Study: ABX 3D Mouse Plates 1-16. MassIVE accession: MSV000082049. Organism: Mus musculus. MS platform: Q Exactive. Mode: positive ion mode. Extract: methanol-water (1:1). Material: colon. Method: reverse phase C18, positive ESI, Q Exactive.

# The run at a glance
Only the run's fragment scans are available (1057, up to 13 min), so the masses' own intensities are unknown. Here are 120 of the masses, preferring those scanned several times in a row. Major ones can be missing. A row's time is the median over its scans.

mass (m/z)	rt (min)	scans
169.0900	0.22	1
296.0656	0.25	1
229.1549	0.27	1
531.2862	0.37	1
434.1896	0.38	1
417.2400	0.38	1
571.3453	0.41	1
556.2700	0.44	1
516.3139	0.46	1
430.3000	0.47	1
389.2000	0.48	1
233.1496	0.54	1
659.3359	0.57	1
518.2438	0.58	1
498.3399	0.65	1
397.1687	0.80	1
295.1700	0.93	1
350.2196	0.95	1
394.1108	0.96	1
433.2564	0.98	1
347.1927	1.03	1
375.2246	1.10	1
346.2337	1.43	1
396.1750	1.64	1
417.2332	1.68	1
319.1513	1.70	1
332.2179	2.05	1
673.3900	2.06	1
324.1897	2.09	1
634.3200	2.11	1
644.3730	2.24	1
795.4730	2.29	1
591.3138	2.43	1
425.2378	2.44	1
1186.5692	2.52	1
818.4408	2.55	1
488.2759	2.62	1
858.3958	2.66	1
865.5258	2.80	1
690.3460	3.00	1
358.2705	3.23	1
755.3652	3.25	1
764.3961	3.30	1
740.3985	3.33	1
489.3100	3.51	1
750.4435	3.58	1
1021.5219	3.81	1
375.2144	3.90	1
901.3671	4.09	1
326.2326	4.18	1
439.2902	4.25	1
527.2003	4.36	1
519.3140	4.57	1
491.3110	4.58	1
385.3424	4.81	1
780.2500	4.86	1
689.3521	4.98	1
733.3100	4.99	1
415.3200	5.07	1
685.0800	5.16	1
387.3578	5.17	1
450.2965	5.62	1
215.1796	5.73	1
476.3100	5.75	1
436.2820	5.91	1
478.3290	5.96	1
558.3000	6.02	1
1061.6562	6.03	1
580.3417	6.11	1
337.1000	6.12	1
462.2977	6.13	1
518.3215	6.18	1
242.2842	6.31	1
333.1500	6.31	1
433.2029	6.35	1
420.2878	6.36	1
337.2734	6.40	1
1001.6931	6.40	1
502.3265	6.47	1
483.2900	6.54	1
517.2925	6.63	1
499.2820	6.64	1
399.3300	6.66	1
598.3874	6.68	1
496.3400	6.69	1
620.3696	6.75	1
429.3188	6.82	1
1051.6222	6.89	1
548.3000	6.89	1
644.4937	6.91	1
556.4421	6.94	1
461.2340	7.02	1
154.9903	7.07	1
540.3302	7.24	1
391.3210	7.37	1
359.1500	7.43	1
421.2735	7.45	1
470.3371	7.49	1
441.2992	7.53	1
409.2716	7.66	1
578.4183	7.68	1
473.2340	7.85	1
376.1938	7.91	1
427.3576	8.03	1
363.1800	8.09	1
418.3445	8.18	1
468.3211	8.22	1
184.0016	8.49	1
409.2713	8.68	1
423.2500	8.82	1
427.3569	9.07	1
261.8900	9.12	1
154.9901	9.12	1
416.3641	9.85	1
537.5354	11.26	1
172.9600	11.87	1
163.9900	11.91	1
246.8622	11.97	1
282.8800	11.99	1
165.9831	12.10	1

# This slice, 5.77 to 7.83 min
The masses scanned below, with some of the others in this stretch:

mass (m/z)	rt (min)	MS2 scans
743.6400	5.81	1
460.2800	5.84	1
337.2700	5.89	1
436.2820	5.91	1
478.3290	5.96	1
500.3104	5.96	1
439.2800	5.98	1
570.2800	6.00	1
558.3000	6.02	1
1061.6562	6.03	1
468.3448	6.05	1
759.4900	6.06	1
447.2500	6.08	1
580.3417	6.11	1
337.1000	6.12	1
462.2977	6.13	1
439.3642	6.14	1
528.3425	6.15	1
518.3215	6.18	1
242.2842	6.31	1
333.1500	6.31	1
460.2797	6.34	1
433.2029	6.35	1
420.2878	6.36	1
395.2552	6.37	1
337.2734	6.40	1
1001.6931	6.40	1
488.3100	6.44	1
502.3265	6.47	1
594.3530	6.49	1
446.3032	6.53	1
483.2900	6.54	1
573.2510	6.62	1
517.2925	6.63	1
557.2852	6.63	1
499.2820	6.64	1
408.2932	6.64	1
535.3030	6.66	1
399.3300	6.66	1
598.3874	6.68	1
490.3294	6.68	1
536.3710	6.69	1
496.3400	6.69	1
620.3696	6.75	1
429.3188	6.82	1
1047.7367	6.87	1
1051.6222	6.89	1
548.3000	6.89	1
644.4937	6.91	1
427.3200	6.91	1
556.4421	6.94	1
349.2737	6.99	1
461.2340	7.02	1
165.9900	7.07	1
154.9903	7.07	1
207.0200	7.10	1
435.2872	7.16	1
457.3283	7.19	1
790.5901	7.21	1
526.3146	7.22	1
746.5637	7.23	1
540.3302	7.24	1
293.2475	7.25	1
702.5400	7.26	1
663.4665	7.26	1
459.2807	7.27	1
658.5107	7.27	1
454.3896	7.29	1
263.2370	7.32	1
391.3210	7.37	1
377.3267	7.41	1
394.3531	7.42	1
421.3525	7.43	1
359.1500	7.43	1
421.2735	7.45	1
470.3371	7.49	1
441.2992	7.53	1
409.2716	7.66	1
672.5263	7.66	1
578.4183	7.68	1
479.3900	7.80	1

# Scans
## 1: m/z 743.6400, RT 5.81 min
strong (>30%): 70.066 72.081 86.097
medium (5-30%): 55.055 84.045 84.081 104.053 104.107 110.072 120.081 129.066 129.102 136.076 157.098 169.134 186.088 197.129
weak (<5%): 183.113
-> Low-mass fragments fit 169.134 C9H17N2O+, 157.098 C7H13N2O2+, 136.076 C8H10NO+, 129.102 C6H13N2O+, 129.066 C5H9N2O2+, 120.081 C8H10N+, 110.072 C5H8N3+, 104.107 C5H14NO+, 86.097 C5H12N+, 84.081 C5H10N+, 84.045 C4H6NO+, 72.081 C4H10N+, 70.066 C4H8N+, 55.055 C4H7+. Possible markers: 136.076 (tyrosine immonium), 86.097 (leucine or isoleucine immonium), 70.066 (proline immonium).

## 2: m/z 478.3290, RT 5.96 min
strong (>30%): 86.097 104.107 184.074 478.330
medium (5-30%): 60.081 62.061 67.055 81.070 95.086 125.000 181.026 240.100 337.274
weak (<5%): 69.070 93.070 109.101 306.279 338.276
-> A weak lead: LPC O-16:2, C24H48NO6P, [M+H]+. (p = 0.50).
Fragment ions: 60.081 C3H10N+; 62.061 C2H8NO+; 67.055 C5H7+; 81.070 C6H9+; 86.097 C5H12N+; 95.086 C7H11+; 104.107 C5H14NO+; 125.000 C2H6O4P+; 181.026 C5H10O5P+; 184.074 C5H15NO4P+; 240.100 C8H19NO5P+; 337.274 C21H37O3+; 478.330 precursor

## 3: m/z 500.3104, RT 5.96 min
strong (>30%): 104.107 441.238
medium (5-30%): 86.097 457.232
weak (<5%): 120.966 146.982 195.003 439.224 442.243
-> Comes out with scan 2, and the two masses fit one molecule, C24H48NO6P, as [M+H]+ there and [M+Na]+ here. A weak lead: LPC O-16:2, C24H48NO6P, [M+Na]+. (p = 0.60).
Fragment ions: 86.097 C5H12N+; 104.107 C5H14NO+; 195.003 C3H9NaO6P+; 441.238 C21H39NaO6P+

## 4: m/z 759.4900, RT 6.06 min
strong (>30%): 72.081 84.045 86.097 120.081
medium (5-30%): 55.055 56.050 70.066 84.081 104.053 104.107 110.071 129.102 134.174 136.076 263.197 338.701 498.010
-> Low-mass fragments fit 136.076 C8H10NO+, 129.102 C6H13N2O+, 120.081 C8H10N+, 110.071 C5H8N3+, 104.107 C5H14NO+, 86.097 C5H12N+, 84.081 C5H10N+, 84.045 C4H6NO+, 72.081 C4H10N+, 70.066 C4H8N+, 56.050 C3H6N+, 55.055 C4H7+. Possible markers: 136.076 (tyrosine immonium), 120.081 (phenylalanine immonium), 110.071 (histidine immonium).

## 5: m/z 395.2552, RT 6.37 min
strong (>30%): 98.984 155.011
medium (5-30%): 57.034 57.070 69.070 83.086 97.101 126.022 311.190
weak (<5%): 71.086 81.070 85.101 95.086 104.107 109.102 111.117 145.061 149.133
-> A weak lead: LPA O-16:1, C19H39O6P, [M+H]+. (p = 0.55).
Fragment ions: 57.034 C3H5O+; 57.070 C4H9+; 69.070 C5H9+; 71.086 C5H11+; 83.086 C6H11+; 95.086 C7H11+; 97.101 C7H13+; 98.984 H4O4P+; 109.102 C8H13+; 155.011 C3H8O5P+

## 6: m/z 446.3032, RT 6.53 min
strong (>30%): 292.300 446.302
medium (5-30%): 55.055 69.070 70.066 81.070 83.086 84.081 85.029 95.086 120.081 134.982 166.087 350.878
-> Ion formula probably C23H45NO5P+. Another ion of the same compound would help confirm this. (p = 0.69).
Fragment ions: 55.055 C4H7+; 69.070 C5H9+; 70.066 C4H8N+; 81.070 C6H9+; 83.086 C6H11+; 84.081 C5H10N+; 85.029 C4H5O2+; 95.086 C7H11+; 120.081 C8H10N+; 166.087 C9H12NO2+; 292.300 C20H38N+; 446.302 precursor

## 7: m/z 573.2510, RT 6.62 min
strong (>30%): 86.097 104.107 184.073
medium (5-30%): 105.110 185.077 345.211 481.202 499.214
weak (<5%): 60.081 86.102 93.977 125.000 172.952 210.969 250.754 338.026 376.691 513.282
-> Low-mass fragments fit 104.107 C5H14NO+, 86.097 C5H12N+. Possible markers: 104.107 (choline).

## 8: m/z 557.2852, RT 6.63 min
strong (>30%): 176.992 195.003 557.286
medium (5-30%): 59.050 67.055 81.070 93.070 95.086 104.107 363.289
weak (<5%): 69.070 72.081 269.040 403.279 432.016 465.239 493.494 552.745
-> A weak lead: LPG 20:3, C26H47O9P, [M+Na]+. (p = 0.54).
Fragment ions: 59.050 C3H7O+; 67.055 C5H7+; 69.070 C5H9+; 81.070 C6H9+; 93.070 C7H9+; 95.086 C7H11+; 176.992 C3H7NaO5P+; 195.003 C3H9NaO6P+; 363.289 C23H39O3+; 465.239 C23H39NaO6P+; 557.286 precursor

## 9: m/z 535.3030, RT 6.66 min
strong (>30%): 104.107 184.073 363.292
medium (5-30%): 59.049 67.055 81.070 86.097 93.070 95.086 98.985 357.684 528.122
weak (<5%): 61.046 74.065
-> Appears at about the same time as scan 8, and together they fit one molecule, C26H47O9P, as [M+Na]+ there and [M+H]+ here. From this scan alone: Low-mass fragments fit 104.107 C5H14NO+, 95.086 C7H11+, 93.070 C7H9+, 86.097 C5H12N+, 81.070 C6H9+, 67.055 C5H7+, 59.049 C3H7O+. Possible markers: 104.107 (choline).

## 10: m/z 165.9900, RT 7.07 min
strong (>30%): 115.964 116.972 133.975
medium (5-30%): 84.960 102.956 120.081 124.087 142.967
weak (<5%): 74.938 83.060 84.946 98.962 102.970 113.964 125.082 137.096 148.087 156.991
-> Likely inorganic or metal-containing ion. (p = 0.80)

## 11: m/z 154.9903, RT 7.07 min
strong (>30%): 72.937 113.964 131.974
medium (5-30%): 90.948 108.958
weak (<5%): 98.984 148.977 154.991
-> Likely inorganic or metal-containing ion. (p = 0.80)

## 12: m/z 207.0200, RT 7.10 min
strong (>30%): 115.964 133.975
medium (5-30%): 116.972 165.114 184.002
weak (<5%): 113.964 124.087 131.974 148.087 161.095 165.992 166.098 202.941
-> Likely inorganic or metal-containing ion. A better scan would help confirm this. (p = 0.78)

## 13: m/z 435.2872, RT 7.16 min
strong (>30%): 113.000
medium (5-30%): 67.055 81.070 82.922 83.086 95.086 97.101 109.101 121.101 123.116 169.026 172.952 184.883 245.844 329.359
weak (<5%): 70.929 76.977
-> Ion formula probably C22H44O6P+. (p = 0.54).
Chance of each structure for C22H43O6P [M+H]+: CCCCCC=CCC=CCCCCCCCCOCC(O)COP(=O)(O)OC (in silico) 0.20; none of these 0.80
Fragment ions: 67.055 C5H7+; 81.070 C6H9+; 83.086 C6H11+; 95.086 C7H11+; 97.101 C7H13+; 109.101 C8H13+; 113.000 CH6O4P+; 121.101 C9H13+; 123.116 C9H15+; 169.026 C4H10O5P+

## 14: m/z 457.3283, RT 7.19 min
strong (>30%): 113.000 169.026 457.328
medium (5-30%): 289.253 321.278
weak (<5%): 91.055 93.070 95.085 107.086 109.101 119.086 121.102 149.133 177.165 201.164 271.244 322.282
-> Ion formula probably C22H50O7P+. Another ion of the same compound would help confirm this. (p = 0.51).
Fragment ions: 93.070 C7H9+; 95.085 C7H11+; 107.086 C8H11+; 113.000 CH6O4P+; 169.026 C4H10O5P+; 289.253 C20H33O+; 321.278 C21H37O2+; 457.328 precursor

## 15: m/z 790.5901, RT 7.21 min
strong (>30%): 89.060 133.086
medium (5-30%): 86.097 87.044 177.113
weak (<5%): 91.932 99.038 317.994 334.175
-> Ion formula probably C39H84NO14+. (p = 0.58).
Chance of each structure for C39H80O14 [M+NH4]+: CCCCCCCCCCCCCOCCOCCOCCOCCOCCOCCOCCOCCOCCOCCOCCOCCOCCO 0.47; none of these 0.53
Fragment ions: 87.044 C4H7O2+; 89.060 C4H9O2+; 133.086 C6H13O3+; 177.113 C8H17O4+

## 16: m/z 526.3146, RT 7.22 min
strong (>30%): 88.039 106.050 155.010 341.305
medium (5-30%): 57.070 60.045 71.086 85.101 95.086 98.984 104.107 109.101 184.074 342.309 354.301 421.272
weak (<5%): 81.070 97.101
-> A weak lead: LPS 18:0, C24H48NO9P, [M+H]+. (p = 0.69).
Fragment ions: 57.070 C4H9+; 60.045 C2H6NO+; 71.086 C5H11+; 85.101 C6H13+; 88.039 C3H6NO2+; 95.086 C7H11+; 98.984 H4O4P+; 104.107 C5H14NO+; 106.050 C3H8NO3+; 109.101 C8H13+; 155.010 C3H8O5P+; 184.074 C5H15NO4P+; 341.305 C21H41O3+; 354.301 C21H40NO3+; 421.272 C21H42O6P+

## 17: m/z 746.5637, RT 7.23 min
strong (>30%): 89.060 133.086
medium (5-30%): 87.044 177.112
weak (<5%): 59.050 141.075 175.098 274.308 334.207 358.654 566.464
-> Ion C37H80NO13+, likely [M+NH4]+ of C37H76O13; structure open. (p = 0.89).
Chance of each structure for C37H76O13 [M+NH4]+: CCCCCCCCCCCCCOCCOCCOCCOCCOCCOCCOCCOCCOCCOCCOCCOCCO 0.46; CC(C)CCCCCCCCCCOCCOCCOCCOCCOCCOCCOCCOCCOCCOCCOCCOCCO 0.04; none of these 0.50
Fragment ions: 87.044 C4H7O2+; 89.060 C4H9O2+; 133.086 C6H13O3+; 177.112 C8H17O4+

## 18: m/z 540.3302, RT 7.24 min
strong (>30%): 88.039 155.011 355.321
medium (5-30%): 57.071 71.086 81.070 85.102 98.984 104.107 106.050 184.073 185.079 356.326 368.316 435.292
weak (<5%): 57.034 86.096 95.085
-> A weak lead: LPS 19:0, C25H50NO9P, [M+H]+. (p = 0.66).
Fragment ions: 57.071 C4H9+; 71.086 C5H11+; 81.070 C6H9+; 85.102 C6H13+; 86.096 C5H12N+; 88.039 C3H6NO2+; 95.085 C7H11+; 98.984 H4O4P+; 104.107 C5H14NO+; 106.050 C3H8NO3+; 155.011 C3H8O5P+; 184.073 C5H15NO4P+; 355.321 C22H43O3+; 368.316 C22H42NO3+

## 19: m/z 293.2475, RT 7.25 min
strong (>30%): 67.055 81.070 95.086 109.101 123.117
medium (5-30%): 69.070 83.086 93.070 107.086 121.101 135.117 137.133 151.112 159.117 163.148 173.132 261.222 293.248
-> A weak lead: FA 18:3 methyl ester, C19H32O2, [M+H]+. (p = 0.59).
Fragment ions: 67.055 C5H7+; 69.070 C5H9+; 81.070 C6H9+; 83.086 C6H11+; 93.070 C7H9+; 95.086 C7H11+; 107.086 C8H11+; 109.101 C8H13+; 121.101 C9H13+; 123.117 C9H15+; 135.117 C10H15+; 137.133 C10H17+; 151.112 C10H15O+; 159.117 C12H15+; 163.148 C12H19+; 261.222 C18H29O+; 293.248 precursor

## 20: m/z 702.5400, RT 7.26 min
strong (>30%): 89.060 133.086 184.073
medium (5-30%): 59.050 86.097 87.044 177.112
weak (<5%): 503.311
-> Low-mass fragments fit 133.086 C6H13O3+, 89.060 C4H9O2+, 87.044 C4H7O2+, 86.097 C5H12N+, 59.050 C3H7O+. Possible markers: 133.086 (polyethylene glycol unit), 89.060 (polyethylene glycol unit).

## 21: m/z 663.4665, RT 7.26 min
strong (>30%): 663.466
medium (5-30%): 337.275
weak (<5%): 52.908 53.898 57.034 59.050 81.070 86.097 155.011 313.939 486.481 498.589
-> Low-mass fragments fit 86.097 C5H12N+, 81.070 C6H9+, 59.050 C3H7O+, 57.034 C3H5O+. Possible markers: 86.097 (leucine or isoleucine immonium).

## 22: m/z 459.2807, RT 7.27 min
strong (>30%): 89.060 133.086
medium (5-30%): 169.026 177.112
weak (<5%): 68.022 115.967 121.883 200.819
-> Tentatively decaethylene glycol, OCCOCCOCCOCCOCCOCCOCCOCCOCCOCCO (C20H42O11, [M+H]+). (p = 0.55).
Chance of each structure for C20H42O11 [M+H]+: decaethylene glycol, OCCOCCOCCOCCOCCOCCOCCOCCOCCOCCO 0.55; none of these 0.45
Fragment ions: 89.060 C4H9O2+; 133.086 C6H13O3+; 177.112 C8H17O4+

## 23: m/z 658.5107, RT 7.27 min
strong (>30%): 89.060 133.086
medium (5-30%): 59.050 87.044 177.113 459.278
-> Ion C33H72NO11+, likely [M+NH4]+ of C33H68O11; structure open. (p = 0.78). Class: Organooxygen compounds.
Chance of each structure for C33H68O11 [M+NH4]+: C13-Alcohol-10-ethoxylate, CCCCCCCCCCCCCOCCOCCOCCOCCOCCOCCOCCOCCOCCOCCO 0.23; CCCCCCCCCCCC(C)OCCOCCOCCOCCOCCOCCOCCOCCOCCOCCO 0.20; CC(C)CCCCCCCCCCOCCOCCOCCOCCOCCOCCOCCOCCOCCOCCO 0.05; none of these 0.52
Fragment ions: 59.050 C3H7O+; 87.044 C4H7O2+; 89.060 C4H9O2+; 133.086 C6H13O3+; 177.113 C8H17O4+

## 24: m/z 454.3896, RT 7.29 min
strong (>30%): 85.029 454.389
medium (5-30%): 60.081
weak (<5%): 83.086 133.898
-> Ion formula probably C27H52NO4+. (p = 0.86).
Fragment ions: 60.081 C3H10N+; 85.029 C4H5O2+; 454.389 precursor

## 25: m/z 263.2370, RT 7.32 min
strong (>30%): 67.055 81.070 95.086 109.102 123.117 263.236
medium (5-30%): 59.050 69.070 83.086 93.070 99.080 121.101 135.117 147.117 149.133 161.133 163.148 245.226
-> Composition C18H31O+; not identified further. (p = 1.00).
Fragment ions: 59.050 C3H7O+; 67.055 C5H7+; 69.070 C5H9+; 81.070 C6H9+; 83.086 C6H11+; 93.070 C7H9+; 95.086 C7H11+; 99.080 C6H11O+; 109.102 C8H13+; 121.101 C9H13+; 123.117 C9H15+; 135.117 C10H15+; 147.117 C11H15+; 149.133 C11H17+; 161.133 C12H17+; 163.148 C12H19+; 245.226 C18H29+; 263.236 precursor

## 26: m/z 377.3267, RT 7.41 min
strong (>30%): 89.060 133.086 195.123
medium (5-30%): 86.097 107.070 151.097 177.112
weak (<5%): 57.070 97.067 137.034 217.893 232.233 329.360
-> Low-mass fragments fit 151.097 C6H15O4+, 133.086 C6H13O3+, 107.070 C4H11O3+, 89.060 C4H9O2+, 86.097 C5H12N+. Possible markers: 133.086 (polyethylene glycol unit), 89.060 (polyethylene glycol unit), 86.097 (leucine or isoleucine immonium).

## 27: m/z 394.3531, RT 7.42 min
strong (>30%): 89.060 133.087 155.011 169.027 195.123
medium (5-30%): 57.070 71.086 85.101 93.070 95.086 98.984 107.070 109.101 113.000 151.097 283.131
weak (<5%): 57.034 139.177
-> Ion formula probably C21H48NO5+. (p = 0.67).
Chance of each structure for C21H44O5 [M+NH4]+: 2-[2-[2-(2-tridecoxyethoxy)ethoxy]ethoxy]ethanol, CCCCCCCCCCCCCOCCOCCOCCOCCO 0.27; 2-[2-[2-(2-tridecan-7-yloxyethoxy)ethoxy]ethoxy]ethanol, CCCCCCC(CCCCCC)OCCOCCOCCOCCO 0.04; CCCCCCCCCCCC(C)OCCOCCOCCOCCO (in silico) 0.04; none of these 0.65
Fragment ions: 57.034 C3H5O+; 57.070 C4H9+; 71.086 C5H11+; 85.101 C6H13+; 93.070 C7H9+; 95.086 C7H11+; 107.070 C4H11O3+; 109.101 C8H13+; 151.097 C6H15O4+; 195.123 C8H19O5+

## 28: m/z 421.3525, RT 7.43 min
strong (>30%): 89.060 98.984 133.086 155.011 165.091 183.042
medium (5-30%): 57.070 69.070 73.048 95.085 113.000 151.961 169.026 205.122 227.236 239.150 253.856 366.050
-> Ion C23H49O6+, likely [M+H]+ of C23H48O6; structure open. Some main peaks are unassigned, so the spectrum may be mixed.

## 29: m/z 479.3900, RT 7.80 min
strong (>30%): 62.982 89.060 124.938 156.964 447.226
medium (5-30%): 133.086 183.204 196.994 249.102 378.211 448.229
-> Low-mass fragments fit 133.086 C6H13O3+, 89.060 C4H9O2+. Possible markers: 89.060 (polyethylene glycol unit).

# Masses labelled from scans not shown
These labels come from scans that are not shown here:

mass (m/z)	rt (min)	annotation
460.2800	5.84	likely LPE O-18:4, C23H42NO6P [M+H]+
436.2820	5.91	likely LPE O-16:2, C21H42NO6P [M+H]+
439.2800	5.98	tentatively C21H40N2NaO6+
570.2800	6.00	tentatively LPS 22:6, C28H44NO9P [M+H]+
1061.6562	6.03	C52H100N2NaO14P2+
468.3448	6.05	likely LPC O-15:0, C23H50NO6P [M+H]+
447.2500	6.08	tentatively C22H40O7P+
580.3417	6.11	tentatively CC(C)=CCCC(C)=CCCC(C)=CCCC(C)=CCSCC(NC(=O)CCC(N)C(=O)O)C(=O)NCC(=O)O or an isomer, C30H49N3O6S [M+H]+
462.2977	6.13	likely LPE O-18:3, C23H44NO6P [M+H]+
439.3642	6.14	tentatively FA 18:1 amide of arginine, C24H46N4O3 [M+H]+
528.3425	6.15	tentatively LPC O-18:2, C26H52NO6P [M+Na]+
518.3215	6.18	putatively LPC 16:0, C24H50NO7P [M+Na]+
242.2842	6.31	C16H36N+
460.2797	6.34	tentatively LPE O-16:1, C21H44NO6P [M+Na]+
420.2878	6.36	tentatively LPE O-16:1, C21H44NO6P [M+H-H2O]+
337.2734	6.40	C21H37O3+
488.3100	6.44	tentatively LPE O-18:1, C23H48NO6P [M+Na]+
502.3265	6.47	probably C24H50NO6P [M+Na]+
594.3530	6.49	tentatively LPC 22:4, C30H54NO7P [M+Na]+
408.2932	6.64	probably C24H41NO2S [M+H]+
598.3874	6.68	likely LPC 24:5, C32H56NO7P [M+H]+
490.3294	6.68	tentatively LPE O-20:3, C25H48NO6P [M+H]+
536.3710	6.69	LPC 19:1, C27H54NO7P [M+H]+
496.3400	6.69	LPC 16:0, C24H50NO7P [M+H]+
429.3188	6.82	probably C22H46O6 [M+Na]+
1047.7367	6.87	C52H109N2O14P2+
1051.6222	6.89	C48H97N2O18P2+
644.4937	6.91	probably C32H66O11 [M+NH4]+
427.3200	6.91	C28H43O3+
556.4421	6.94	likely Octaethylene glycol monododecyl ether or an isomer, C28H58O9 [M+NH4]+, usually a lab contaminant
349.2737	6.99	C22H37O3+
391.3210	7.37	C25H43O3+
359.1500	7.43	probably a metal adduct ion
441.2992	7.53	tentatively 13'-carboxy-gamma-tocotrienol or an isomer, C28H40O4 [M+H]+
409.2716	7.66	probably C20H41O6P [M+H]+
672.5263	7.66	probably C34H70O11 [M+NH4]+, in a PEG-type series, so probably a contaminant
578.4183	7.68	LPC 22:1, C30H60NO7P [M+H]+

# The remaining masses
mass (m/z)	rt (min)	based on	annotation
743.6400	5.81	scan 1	unknown
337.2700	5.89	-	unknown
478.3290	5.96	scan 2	tentatively LPC O-16:2, C24H48NO6P [M+H]+
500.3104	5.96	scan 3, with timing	probably [M+Na]+ of the molecule that gives 478.3290 (tentatively LPC O-16:2)
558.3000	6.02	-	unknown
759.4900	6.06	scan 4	unknown
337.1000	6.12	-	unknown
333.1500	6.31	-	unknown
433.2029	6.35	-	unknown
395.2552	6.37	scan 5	tentatively LPA O-16:1, C19H39O6P [M+H]+
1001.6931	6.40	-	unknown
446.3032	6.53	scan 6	tentatively C23H45NO5P+
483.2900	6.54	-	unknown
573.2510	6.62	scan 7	unknown
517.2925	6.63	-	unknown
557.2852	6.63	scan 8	tentatively LPG 20:3, C26H47O9P [M+Na]+
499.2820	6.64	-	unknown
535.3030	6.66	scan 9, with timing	probably [M+H]+ of the molecule that gives 557.2852 (tentatively LPG 20:3)
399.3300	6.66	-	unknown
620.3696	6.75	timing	probably [M+Na]+ of the molecule that gives 598.3874 (likely LPC 24:5)
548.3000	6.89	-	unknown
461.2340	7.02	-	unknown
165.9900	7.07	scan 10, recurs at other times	probably an inorganic or metal-containing ion (perhaps background, or a peak's tail)
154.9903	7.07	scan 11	probably an inorganic or metal-containing ion
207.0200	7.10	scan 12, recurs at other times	probably an inorganic or metal-containing ion (perhaps background, or a peak's tail)
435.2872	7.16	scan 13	tentatively C22H44O6P+
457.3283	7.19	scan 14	tentatively C22H50O7P+
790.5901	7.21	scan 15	tentatively C39H84NO14+
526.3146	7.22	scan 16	tentatively LPS 18:0, C24H48NO9P [M+H]+
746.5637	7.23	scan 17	probably C37H76O13 [M+NH4]+
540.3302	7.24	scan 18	tentatively LPS 19:0, C25H50NO9P [M+H]+
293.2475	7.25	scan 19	tentatively FA 18:3 methyl ester, C19H32O2 [M+H]+
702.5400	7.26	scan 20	unknown
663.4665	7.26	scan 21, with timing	probably [M+Na]+ of the molecule that gives 658.5107 (C33H68O11)
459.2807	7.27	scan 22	tentatively decaethylene glycol, C20H42O11 [M+H]+, usually a lab contaminant
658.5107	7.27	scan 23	probably C33H68O11 [M+NH4]+
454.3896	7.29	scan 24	tentatively C27H52NO4+
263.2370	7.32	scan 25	C18H31O+
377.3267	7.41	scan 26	unknown
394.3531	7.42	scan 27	tentatively C21H48NO5+, in a PEG-type series, so probably a contaminant
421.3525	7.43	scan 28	probably C23H48O6 [M+H]+ (the spectrum may be mixed)
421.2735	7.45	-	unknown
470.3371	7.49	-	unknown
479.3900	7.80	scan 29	unknown

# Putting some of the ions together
- At 5.96 min, 2 masses probably come from one molecule, tentatively LPC O-16:2 (C24H48NO6P): 478.3290 [M+H]+ and 500.3104 [M+Na]+.
- At 6.63 min, 2 masses probably come from one molecule, tentatively LPG 20:3 (C26H47O9P): 557.2852 [M+Na]+ and 535.3030 [M+H]+.
- At 6.68 min, 2 masses probably come from one molecule, likely LPC 24:5 (C32H56NO7P): 598.3874 [M+H]+ and 620.3696 [M+Na]+.
- At 7.27 min, 2 masses probably come from one molecule, C33H68O11: 658.5107 [M+NH4]+ and 663.4665 [M+Na]+.